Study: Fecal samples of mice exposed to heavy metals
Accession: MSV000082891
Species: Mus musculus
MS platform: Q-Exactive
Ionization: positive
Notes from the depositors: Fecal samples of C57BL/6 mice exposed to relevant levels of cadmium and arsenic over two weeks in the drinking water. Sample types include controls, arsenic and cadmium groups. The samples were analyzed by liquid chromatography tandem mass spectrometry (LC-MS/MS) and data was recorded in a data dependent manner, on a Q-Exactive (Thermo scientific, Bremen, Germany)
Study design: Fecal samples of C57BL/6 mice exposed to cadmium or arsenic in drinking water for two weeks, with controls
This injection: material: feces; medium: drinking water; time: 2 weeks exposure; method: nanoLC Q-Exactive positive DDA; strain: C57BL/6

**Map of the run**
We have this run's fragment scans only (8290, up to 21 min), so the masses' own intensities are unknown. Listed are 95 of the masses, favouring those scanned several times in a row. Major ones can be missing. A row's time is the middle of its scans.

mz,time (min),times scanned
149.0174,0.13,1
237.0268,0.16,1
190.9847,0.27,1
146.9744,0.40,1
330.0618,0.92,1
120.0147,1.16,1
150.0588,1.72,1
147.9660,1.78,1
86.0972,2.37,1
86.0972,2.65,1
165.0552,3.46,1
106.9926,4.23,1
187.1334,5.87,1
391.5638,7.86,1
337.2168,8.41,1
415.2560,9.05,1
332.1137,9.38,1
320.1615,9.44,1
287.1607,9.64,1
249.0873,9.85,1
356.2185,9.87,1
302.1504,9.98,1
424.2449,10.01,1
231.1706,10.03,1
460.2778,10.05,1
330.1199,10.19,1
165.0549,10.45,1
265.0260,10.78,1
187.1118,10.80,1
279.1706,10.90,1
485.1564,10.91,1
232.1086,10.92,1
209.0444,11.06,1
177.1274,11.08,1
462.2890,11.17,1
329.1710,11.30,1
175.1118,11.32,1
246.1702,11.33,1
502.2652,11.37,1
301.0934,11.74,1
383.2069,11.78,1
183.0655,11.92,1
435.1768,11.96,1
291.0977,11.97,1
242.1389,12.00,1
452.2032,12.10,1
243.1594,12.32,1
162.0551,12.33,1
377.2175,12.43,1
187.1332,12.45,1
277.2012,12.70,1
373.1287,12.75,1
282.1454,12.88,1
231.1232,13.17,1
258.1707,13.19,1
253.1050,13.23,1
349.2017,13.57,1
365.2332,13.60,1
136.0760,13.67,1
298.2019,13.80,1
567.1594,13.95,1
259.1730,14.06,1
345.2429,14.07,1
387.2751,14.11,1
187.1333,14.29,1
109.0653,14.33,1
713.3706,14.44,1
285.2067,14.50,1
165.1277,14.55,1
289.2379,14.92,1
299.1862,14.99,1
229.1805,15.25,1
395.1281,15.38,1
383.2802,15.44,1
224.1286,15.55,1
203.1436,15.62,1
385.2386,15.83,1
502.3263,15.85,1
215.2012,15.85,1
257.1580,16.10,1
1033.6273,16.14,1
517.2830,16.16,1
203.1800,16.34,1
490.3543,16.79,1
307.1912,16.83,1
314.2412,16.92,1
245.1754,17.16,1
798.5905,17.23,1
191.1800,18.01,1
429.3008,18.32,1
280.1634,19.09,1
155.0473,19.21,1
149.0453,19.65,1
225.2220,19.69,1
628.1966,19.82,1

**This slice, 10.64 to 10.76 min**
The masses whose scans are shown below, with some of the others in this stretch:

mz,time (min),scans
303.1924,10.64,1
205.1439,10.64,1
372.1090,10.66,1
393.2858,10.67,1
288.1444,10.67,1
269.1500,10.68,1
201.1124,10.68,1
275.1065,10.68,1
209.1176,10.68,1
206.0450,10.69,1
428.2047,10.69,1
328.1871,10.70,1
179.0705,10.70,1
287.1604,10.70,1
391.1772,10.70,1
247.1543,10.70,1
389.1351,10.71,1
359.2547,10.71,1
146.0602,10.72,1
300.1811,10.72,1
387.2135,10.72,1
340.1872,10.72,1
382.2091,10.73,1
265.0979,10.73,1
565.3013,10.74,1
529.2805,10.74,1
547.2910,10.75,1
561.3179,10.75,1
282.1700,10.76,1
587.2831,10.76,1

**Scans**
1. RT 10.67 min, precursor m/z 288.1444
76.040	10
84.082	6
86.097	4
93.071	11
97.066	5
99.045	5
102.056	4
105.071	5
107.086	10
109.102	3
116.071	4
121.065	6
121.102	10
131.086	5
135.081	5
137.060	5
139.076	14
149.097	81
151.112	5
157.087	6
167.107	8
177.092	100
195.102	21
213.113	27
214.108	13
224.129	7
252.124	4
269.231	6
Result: C13H22NO6+; most likely C13H21NO6 as [M+H]+. No structure assigned.
Assigned peaks: 252.124: C13H18NO4+ (loss of 2 H2O); 224.129: C12H18NO3+ (loss of CH2O2 + H2O); 214.108: C10H16NO4+ (loss of C3H6O2); 213.113: C11H17O4+ (loss of C2H5NO2); 195.102: C11H15O3+ (loss of C2H7NO3); 177.092: C11H13O2+; 167.107: C10H15O2+; 157.087: C8H13O3+; 151.112: C10H15O+; 149.097: C10H13O+; 139.076: C8H11O2+; 137.060: C8H9O2+; 135.081: C9H11O+; 131.086: C10H11+; 121.102: C9H13+; 121.065: C8H9O+; 116.071: C5H10NO2+; 107.086: C8H11+; 105.071: C8H9+; 99.045: C5H7O2+; 97.066: C6H9O+; 93.071: C7H9+; 84.082: C5H10N+; 76.040: C2H6NO2+

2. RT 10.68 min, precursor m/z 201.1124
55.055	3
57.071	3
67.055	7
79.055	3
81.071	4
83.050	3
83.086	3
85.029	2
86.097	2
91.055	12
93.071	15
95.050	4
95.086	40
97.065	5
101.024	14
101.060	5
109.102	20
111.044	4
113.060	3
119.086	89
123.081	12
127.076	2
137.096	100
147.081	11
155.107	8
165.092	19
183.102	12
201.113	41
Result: Composition C10H17O4+; not identified further.
Assigned peaks: 201.113: C10H17O4+ precursor; 183.102: C10H15O3+ (loss of H2O); 165.092: C10H13O2+ (loss of 2 H2O); 155.107: C9H15O2+ (loss of CH2O2); 147.081: C10H11O+ (loss of 3 H2O); 137.096: C9H13O+ (loss of CH2O2 + H2O); 123.081: C8H11O+ (loss of C2H6O3); 119.086: C9H11+; 109.102: C8H13+ (loss of C2H4O4); 101.060: C5H9O2+; 101.024: C4H5O3+; 97.065: C6H9O+; 95.086: C7H11+; 93.071: C7H9+; 91.055: C7H7+; 81.071: C6H9+; 67.055: C5H7+

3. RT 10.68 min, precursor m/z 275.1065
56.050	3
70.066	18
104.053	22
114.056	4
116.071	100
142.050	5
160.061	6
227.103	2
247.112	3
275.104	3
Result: C11H19N2O4S+; most likely C11H18N2O4S as [M+H]+. No structure assigned. Likely class: Carboxylic acids and derivatives.
Assigned peaks: 275.104: C11H19N2O4S+ precursor; 160.061: C6H10NO4+; 142.050: C6H8NO3+; 116.071: C5H10NO2+; 104.053: C4H10NS+; 70.066: C4H8N+
Candidates for C11H18N2O4S [M+H]+, with the chance of each: CSCCC(NC=O)C(=O)N1CCCC1C(=O)O (in silico) (23%); other (77%)

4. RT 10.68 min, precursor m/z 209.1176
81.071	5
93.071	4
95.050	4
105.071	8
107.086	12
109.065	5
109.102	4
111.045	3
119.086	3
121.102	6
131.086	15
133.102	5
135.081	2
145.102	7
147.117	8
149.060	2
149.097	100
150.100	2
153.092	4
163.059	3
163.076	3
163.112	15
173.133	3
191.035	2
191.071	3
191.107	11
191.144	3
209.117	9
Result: Composition C12H17O3+; not identified further.
Assigned peaks: 209.117: C12H17O3+ precursor; 191.107: C12H15O2+ (loss of H2O); 163.112: C11H15O+ (loss of CH2O2); 153.092: C9H13O2+ (loss of C3H4O); 149.097: C10H13O+ (loss of C2H4O2); 147.117: C11H15+ (loss of CH2O3); 145.102: C11H13+ (loss of CH2O2 + H2O); 133.102: C10H13+ (loss of C2H4O3); 131.086: C10H11+ (loss of C2H6O3); 121.102: C9H13+ (loss of C3H4O3); 109.065: C7H9O+; 107.086: C8H11+; 105.071: C8H9+; 81.071: C6H9+

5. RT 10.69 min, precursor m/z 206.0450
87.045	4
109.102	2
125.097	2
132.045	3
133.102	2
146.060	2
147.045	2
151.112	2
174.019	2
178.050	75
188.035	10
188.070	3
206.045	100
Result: Tentatively xanthurenic acid, O=C(O)c1cc(O)c2cccc(O)c2n1 (C10H7NO4, [M+H]+). Likely class: Quinolines and derivatives.
Assigned peaks: 206.045: C10H8NO4+ precursor; 188.035: C10H6NO3+ (loss of H2O); 178.050: C9H8NO3+ (loss of CO); 132.045: C8H6NO+ (loss of C2H2O3)
Candidates for C10H7NO4 [M+H]+, with the chance of each: xanthurenic acid, O=C(O)c1cc(O)c2cccc(O)c2n1 (69%); other (31%)

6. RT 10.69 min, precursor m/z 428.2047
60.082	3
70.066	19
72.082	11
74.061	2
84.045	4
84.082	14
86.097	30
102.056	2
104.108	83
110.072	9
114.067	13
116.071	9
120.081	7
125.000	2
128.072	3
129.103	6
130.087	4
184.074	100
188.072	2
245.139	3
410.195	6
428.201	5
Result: Lipid LPC 9:1;O2 (C17H34NO9P, [M+H]+); chains and positions are not fixed.
Assigned peaks: 410.195: C17H33NO8P+ (loss of H2O); 184.074: C5H15NO4P+; 120.081: C8H10N+; 116.071: C5H10NO2+; 104.108: C5H14NO+; 86.097: C5H12N+; 84.082: C5H10N+; 72.082: C4H10N+; 70.066: C4H8N+

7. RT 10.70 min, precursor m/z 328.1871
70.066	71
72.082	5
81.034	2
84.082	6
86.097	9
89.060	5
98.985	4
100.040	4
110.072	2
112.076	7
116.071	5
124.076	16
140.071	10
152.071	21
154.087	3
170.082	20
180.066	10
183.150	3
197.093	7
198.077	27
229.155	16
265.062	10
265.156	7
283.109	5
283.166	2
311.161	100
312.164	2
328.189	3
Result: Composition C15H26N3O5+; not identified further.
Assigned peaks: 328.189: C15H26N3O5+ precursor; 311.161: C15H23N2O5+ (loss of NH3); 265.156: C14H21N2O3+ (loss of CH5NO2); 229.155: C11H21N2O3+ (loss of C4H5NO2); 198.077: C9H12NO4+; 197.093: C9H13N2O3+; 180.066: C9H10NO3+; 170.082: C8H12NO3+; 152.071: C8H10NO2+; 140.071: C7H10NO2+; 124.076: C7H10NO+; 116.071: C5H10NO2+; 112.076: C6H10NO+; 89.060: C4H9O2+; 86.097: C5H12N+; 84.082: C5H10N+; 72.082: C4H10N+; 70.066: C4H8N+

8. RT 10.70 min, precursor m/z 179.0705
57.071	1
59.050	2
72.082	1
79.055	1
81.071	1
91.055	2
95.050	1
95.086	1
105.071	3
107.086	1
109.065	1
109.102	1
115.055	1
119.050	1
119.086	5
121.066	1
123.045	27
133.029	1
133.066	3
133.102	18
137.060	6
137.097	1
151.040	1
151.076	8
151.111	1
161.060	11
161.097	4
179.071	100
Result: C10H11O3+; most likely C10H10O3 as [M+H]+. No structure assigned.
Assigned peaks: 179.071: C10H11O3+ precursor; 161.060: C10H9O2+ (loss of H2O); 151.076: C9H11O2+ (loss of CO); 137.060: C8H9O2+ (loss of C2H2O); 133.066: C9H9O+ (loss of CH2O2); 123.045: C7H7O2+ (loss of C3H4O); 115.055: C9H7+ (loss of CH2O2 + H2O); 105.071: C8H9+ (loss of C2H2O3); 91.055: C7H7+ (loss of C3H4O3); 59.050: C3H7O+

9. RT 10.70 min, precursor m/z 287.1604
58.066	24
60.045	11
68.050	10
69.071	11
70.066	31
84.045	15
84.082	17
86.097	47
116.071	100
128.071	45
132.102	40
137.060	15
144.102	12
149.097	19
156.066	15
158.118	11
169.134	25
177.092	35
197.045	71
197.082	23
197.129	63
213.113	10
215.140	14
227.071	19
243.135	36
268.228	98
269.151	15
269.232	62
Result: Best ion formula, uncertain: C13H23N2O5+.
Assigned peaks: 269.151: C13H21N2O4+ (loss of H2O); 243.135: C11H19N2O4+ (loss of C2H4O); 215.140: C10H19N2O3+ (loss of C3H4O2); 213.113: C11H17O4+ (loss of C2H6N2O); 197.129: C10H17N2O2+ (loss of C3H6O3); 197.082: C10H13O4+ (loss of C3H10N2O); 177.092: C11H13O2+; 169.134: C9H17N2O+; 158.118: C8H16NO2+; 156.066: C7H10NO3+; 149.097: C10H13O+; 144.102: C7H14NO2+; 137.060: C8H9O2+; 132.102: C6H14NO2+; 128.071: C6H10NO2+; 116.071: C5H10NO2+; 86.097: C5H12N+; 84.082: C5H10N+; 84.045: C4H6NO+; 70.066: C4H8N+; 69.071: C5H9+; 68.050: C4H6N+; 60.045: C2H6NO+; 58.066: C3H8N+

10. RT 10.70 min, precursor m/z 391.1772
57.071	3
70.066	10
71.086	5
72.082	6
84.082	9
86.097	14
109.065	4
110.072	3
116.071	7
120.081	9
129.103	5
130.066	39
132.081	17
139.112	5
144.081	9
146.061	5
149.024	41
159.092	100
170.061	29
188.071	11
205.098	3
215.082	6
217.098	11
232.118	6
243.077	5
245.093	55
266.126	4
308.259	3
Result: [M+H]+ of H-trp-trp-oh (C22H22N4O3); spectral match. c1ccc2c(CC(N)C(=O)NC(Cc3c[nH]c4ccccc34)C(=O)O)c[nH]c2c1. (Organic acids and derivatives / Carboxylic acids and derivatives).
Assigned peaks: 245.093: C13H13N2O3+; 243.077: C13H11N2O3+; 217.098: C12H13N2O2+; 215.082: C12H11N2O2+; 205.098: C11H13N2O2+ (*NC(Cc1c[nH]c2ccccc12)C(=O)O); 188.071: C11H10NO2+ (*C(Cc1c[nH]c2ccccc12)C(=O)O); 170.061: C11H8NO+; 159.092: C10H11N2+ tryptophan immonium; 149.024: C8H5O3+; 144.081: C10H10N+; 132.081: C9H10N+ (*Cc1c[nH]c2ccccc12); 130.066: C9H8N+ indolylmethyl (quinolinium); 120.081: C8H10N+; 116.071: C5H10NO2+; 86.097: C5H12N+; 84.082: C5H10N+; 72.082: C4H10N+; 71.086: C5H11+; 70.066: C4H8N+; 57.071: C4H9+

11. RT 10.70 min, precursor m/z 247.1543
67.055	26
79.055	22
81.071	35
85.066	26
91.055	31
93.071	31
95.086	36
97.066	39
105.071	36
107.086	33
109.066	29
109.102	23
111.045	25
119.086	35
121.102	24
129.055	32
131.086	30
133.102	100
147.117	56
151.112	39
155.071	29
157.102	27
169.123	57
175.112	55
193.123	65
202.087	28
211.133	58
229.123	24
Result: Mass differences fit 2 H2O to 211.133, 3 H2O to 193.123. Fragments with one fitting formula: 109.102 C8H13+, 97.066 C6H9O+, 95.086 C7H11+, 85.066 C5H9O+, 81.071 C6H9+, 79.055 C6H7+, 67.055 C5H7+.

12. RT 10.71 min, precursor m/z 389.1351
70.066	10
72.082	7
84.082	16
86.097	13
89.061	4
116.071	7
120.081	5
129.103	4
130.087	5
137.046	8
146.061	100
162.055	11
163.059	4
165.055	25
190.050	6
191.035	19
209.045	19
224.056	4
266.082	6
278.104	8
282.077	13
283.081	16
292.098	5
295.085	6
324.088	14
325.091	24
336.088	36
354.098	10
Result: Best ion formula, uncertain: C19H21N2O7+. This ion alone may not settle the call.
Assigned peaks: 354.098: C19H16NO6+ (loss of H2O + NH3); 336.088: C19H14NO5+ (loss of 2 H2O + NH3); 324.088: C18H14NO5+; 292.098: C18H14NO3+; 282.077: C16H12NO4+; 278.104: C14H16NO5+; 266.082: C16H12NO3+; 224.056: C10H10NO5+; 209.045: C10H9O5+; 191.035: C10H7O4+; 190.050: C10H8NO3+; 165.055: C9H9O3+; 162.055: C9H8NO2+; 146.061: C9H8NO+; 130.087: C6H12NO2+; 129.103: C6H13N2O+; 120.081: C8H10N+; 116.071: C5H10NO2+; 89.061: C4H9O2+; 86.097: C5H12N+; 84.082: C5H10N+; 72.082: C4H10N+; 70.066: C4H8N+

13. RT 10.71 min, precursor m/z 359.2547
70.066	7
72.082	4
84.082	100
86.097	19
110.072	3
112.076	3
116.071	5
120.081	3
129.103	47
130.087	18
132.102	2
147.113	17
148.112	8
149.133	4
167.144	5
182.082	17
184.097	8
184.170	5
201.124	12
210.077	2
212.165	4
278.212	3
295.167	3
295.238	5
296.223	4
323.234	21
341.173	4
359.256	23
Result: C18H35N2O5+; most likely C18H34N2O5 as [M+H]+. No structure assigned.
Assigned peaks: 359.256: C18H35N2O5+ precursor; 323.234: C18H31N2O3+ (loss of 2 H2O); 296.223: C17H30NO3+ (loss of CH5NO2); 295.238: C17H31N2O2+ (loss of CH2O2 + H2O); 212.165: C12H22NO2+; 201.124: C9H17N2O3+; 184.170: C11H22NO+; 184.097: C9H14NO3+; 182.082: C9H12NO3+; 167.144: C11H19O+; 149.133: C11H17+; 148.112: C10H14N+; 147.113: C6H15N2O2+; 130.087: C6H12NO2+; 129.103: C6H13N2O+; 116.071: C5H10NO2+; 86.097: C5H12N+; 84.082: C5H10N+; 72.082: C4H10N+; 70.066: C4H8N+
Candidates for C18H34N2O5 [M+H]+, with the chance of each: NCCCCC(NC(=O)CCCCCCCCCCC(=O)O)C(=O)O (in silico) (13%); other (87%)

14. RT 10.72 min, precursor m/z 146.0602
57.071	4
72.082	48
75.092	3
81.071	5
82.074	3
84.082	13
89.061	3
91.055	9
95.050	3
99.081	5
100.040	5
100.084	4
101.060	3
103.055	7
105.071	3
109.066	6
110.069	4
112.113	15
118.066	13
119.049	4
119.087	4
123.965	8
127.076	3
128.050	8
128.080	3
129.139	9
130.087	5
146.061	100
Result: Best ion formula, uncertain: C9H8NO+. Possibly formed in the source.

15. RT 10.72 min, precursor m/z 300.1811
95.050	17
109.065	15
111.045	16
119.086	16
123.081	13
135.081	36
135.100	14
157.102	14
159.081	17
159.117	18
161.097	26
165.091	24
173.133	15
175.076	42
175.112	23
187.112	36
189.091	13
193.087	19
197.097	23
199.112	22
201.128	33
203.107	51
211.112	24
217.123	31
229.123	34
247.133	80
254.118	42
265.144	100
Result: C15H26NO5+; most likely C15H22O5 as [M+NH4]+. No structure assigned.
Assigned peaks: 265.144: C15H21O4+ (loss of H2O + NH3); 247.133: C15H19O3+ (loss of 2 H2O + NH3); 229.123: C15H17O2+; 217.123: C14H17O2+; 211.112: C15H15O+; 203.107: C13H15O2+; 201.128: C14H17O+; 199.112: C14H15O+; 197.097: C14H13O+; 189.091: C12H13O2+; 187.112: C13H15O+; 175.112: C12H15O+; 173.133: C13H17+; 165.091: C10H13O2+; 161.097: C11H13O+; 159.117: C12H15+; 159.081: C11H11O+; 157.102: C12H13+; 135.081: C9H11O+; 123.081: C8H11O+; 119.086: C9H11+; 111.045: C6H7O2+; 109.065: C7H9O+; 95.050: C6H7O+

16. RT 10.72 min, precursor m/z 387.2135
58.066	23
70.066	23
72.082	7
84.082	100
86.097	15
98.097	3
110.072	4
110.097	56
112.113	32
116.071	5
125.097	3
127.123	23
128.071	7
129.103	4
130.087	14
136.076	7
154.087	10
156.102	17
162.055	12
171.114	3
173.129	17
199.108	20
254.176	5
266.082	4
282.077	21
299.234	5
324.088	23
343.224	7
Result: Fragments with one fitting formula: 127.123 C7H15N2+, 116.071 C5H10NO2+, 112.113 C7H14N+, 110.097 C7H12N+, 86.097 C5H12N+, 84.082 C5H10N+, 72.082 C4H10N+, 70.066 C4H8N+, 58.066 C3H8N+. Often a marker: 84.082 (lysine or pipecolate immonium), 70.066 (proline immonium); isomers are possible. Ranked ion formulas (unconfirmed): C18H31N2O7+ 0.26.

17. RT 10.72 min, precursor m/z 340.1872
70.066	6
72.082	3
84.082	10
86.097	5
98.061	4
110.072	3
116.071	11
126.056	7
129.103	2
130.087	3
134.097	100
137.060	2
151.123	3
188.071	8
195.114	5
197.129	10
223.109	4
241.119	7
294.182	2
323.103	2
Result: C16H26N3O5+; most likely C16H25N3O5 as [M+H]+. No structure assigned.
Assigned peaks: 241.119: C11H17N2O4+ (loss of C5H9NO); 197.129: C10H17N2O2+; 195.114: C10H15N2O2+; 134.097: C9H12N+; 126.056: C6H8NO2+; 116.071: C5H10NO2+; 86.097: C5H12N+; 84.082: C5H10N+; 70.066: C4H8N+

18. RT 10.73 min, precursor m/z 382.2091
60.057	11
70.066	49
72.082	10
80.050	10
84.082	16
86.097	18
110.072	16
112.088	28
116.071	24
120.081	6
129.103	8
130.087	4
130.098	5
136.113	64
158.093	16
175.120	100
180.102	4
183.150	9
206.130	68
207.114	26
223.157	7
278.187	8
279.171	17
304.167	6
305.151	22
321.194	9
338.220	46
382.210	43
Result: Best ion formula, uncertain: C17H28N5O5+. The call may need more than this one scan.
Assigned peaks: 382.210: C17H28N5O5+ precursor; 338.220: C16H28N5O3+ (loss of CO2); 321.194: C16H25N4O3+ (loss of CH3NO2); 305.151: C16H21N2O4+ (loss of CH7N3O); 304.167: C16H22N3O3+ (loss of CH6N2O2); 279.171: C15H23N2O3+; 278.187: C15H24N3O2+; 223.157: C11H19N4O+; 207.114: C11H15N2O2+; 206.130: C11H16N3O+; 183.150: C10H19N2O+; 180.102: C10H14NO2+; 175.120: C6H15N4O2+; 158.093: C6H12N3O2+; 136.113: C9H14N+; 130.098: C5H12N3O+; 130.087: C6H12NO2+; 129.103: C6H13N2O+; 120.081: C8H10N+; 116.071: C5H10NO2+; 112.088: C5H10N3+; 110.072: C5H8N3+; 86.097: C5H12N+; 84.082: C5H10N+; 80.050: C5H6N+; 72.082: C4H10N+; 70.066: C4H8N+
Candidates for C17H27N5O5 [M+H]+, with the chance of each: CC(=O)N1CCCC1C(=O)NC(C)C(=O)NCC(=O)N1CCCC1C(N)=O (in silico) (10%); other (90%)

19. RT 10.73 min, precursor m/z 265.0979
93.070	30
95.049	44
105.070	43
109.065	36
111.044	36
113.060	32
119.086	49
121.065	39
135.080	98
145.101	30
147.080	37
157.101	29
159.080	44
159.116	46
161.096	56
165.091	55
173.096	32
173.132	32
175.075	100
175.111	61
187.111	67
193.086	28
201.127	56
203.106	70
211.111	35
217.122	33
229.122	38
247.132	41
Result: Best ion formula, uncertain: C16H13N2O2+. This ion alone may not settle the call.

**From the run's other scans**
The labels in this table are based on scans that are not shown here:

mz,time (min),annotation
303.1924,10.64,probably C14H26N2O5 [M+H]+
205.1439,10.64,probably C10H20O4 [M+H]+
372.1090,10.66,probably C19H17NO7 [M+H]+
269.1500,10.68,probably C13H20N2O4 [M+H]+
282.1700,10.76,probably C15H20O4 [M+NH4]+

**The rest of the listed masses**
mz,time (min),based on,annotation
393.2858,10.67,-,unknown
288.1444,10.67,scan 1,probably C13H21NO6 [M+H]+
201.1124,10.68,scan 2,C10H17O4+
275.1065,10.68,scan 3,probably C11H18N2O4S [M+H]+
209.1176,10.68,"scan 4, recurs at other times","C12H17O3+ (perhaps background, or a peak's tail)"
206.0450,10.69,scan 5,"tentatively xanthurenic acid, C10H7NO4 [M+H]+"
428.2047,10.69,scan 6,"LPC 9:1;O2, C17H34NO9P [M+H]+"
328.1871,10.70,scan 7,C15H26N3O5+
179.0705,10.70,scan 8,probably C10H10O3 [M+H]+
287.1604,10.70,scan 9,tentatively C13H23N2O5+
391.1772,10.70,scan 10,"putatively H-trp-trp-oh, C22H22N4O3 [M+H]+"
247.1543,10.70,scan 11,unknown
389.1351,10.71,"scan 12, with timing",probably [M+NH4]+ of the molecule that gives 372.1090 (C19H17NO7)
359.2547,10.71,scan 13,probably C18H34N2O5 [M+H]+
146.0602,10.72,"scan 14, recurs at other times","tentatively C9H8NO+ (perhaps background, or a peak's tail)"
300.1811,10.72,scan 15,probably C15H22O5 [M+NH4]+
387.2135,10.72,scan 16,unknown
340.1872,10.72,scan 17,probably C16H25N3O5 [M+H]+
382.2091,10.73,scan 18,tentatively C17H28N5O5+
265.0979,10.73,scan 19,tentatively C16H13N2O2+
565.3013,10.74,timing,probably [2M+H]+ of the molecule that gives 300.1811 (C15H22O5)
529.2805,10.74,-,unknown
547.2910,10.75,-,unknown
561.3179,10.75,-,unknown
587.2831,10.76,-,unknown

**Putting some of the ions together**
- At 10.66 min, 2 masses probably come from one molecule, C19H17NO7: 372.1090 [M+H]+ and 389.1351 [M+NH4]+.
- At 10.72 min, 2 masses probably come from one molecule, C15H22O5: 300.1811 [M+NH4]+ and 565.3013 [2M+H]+.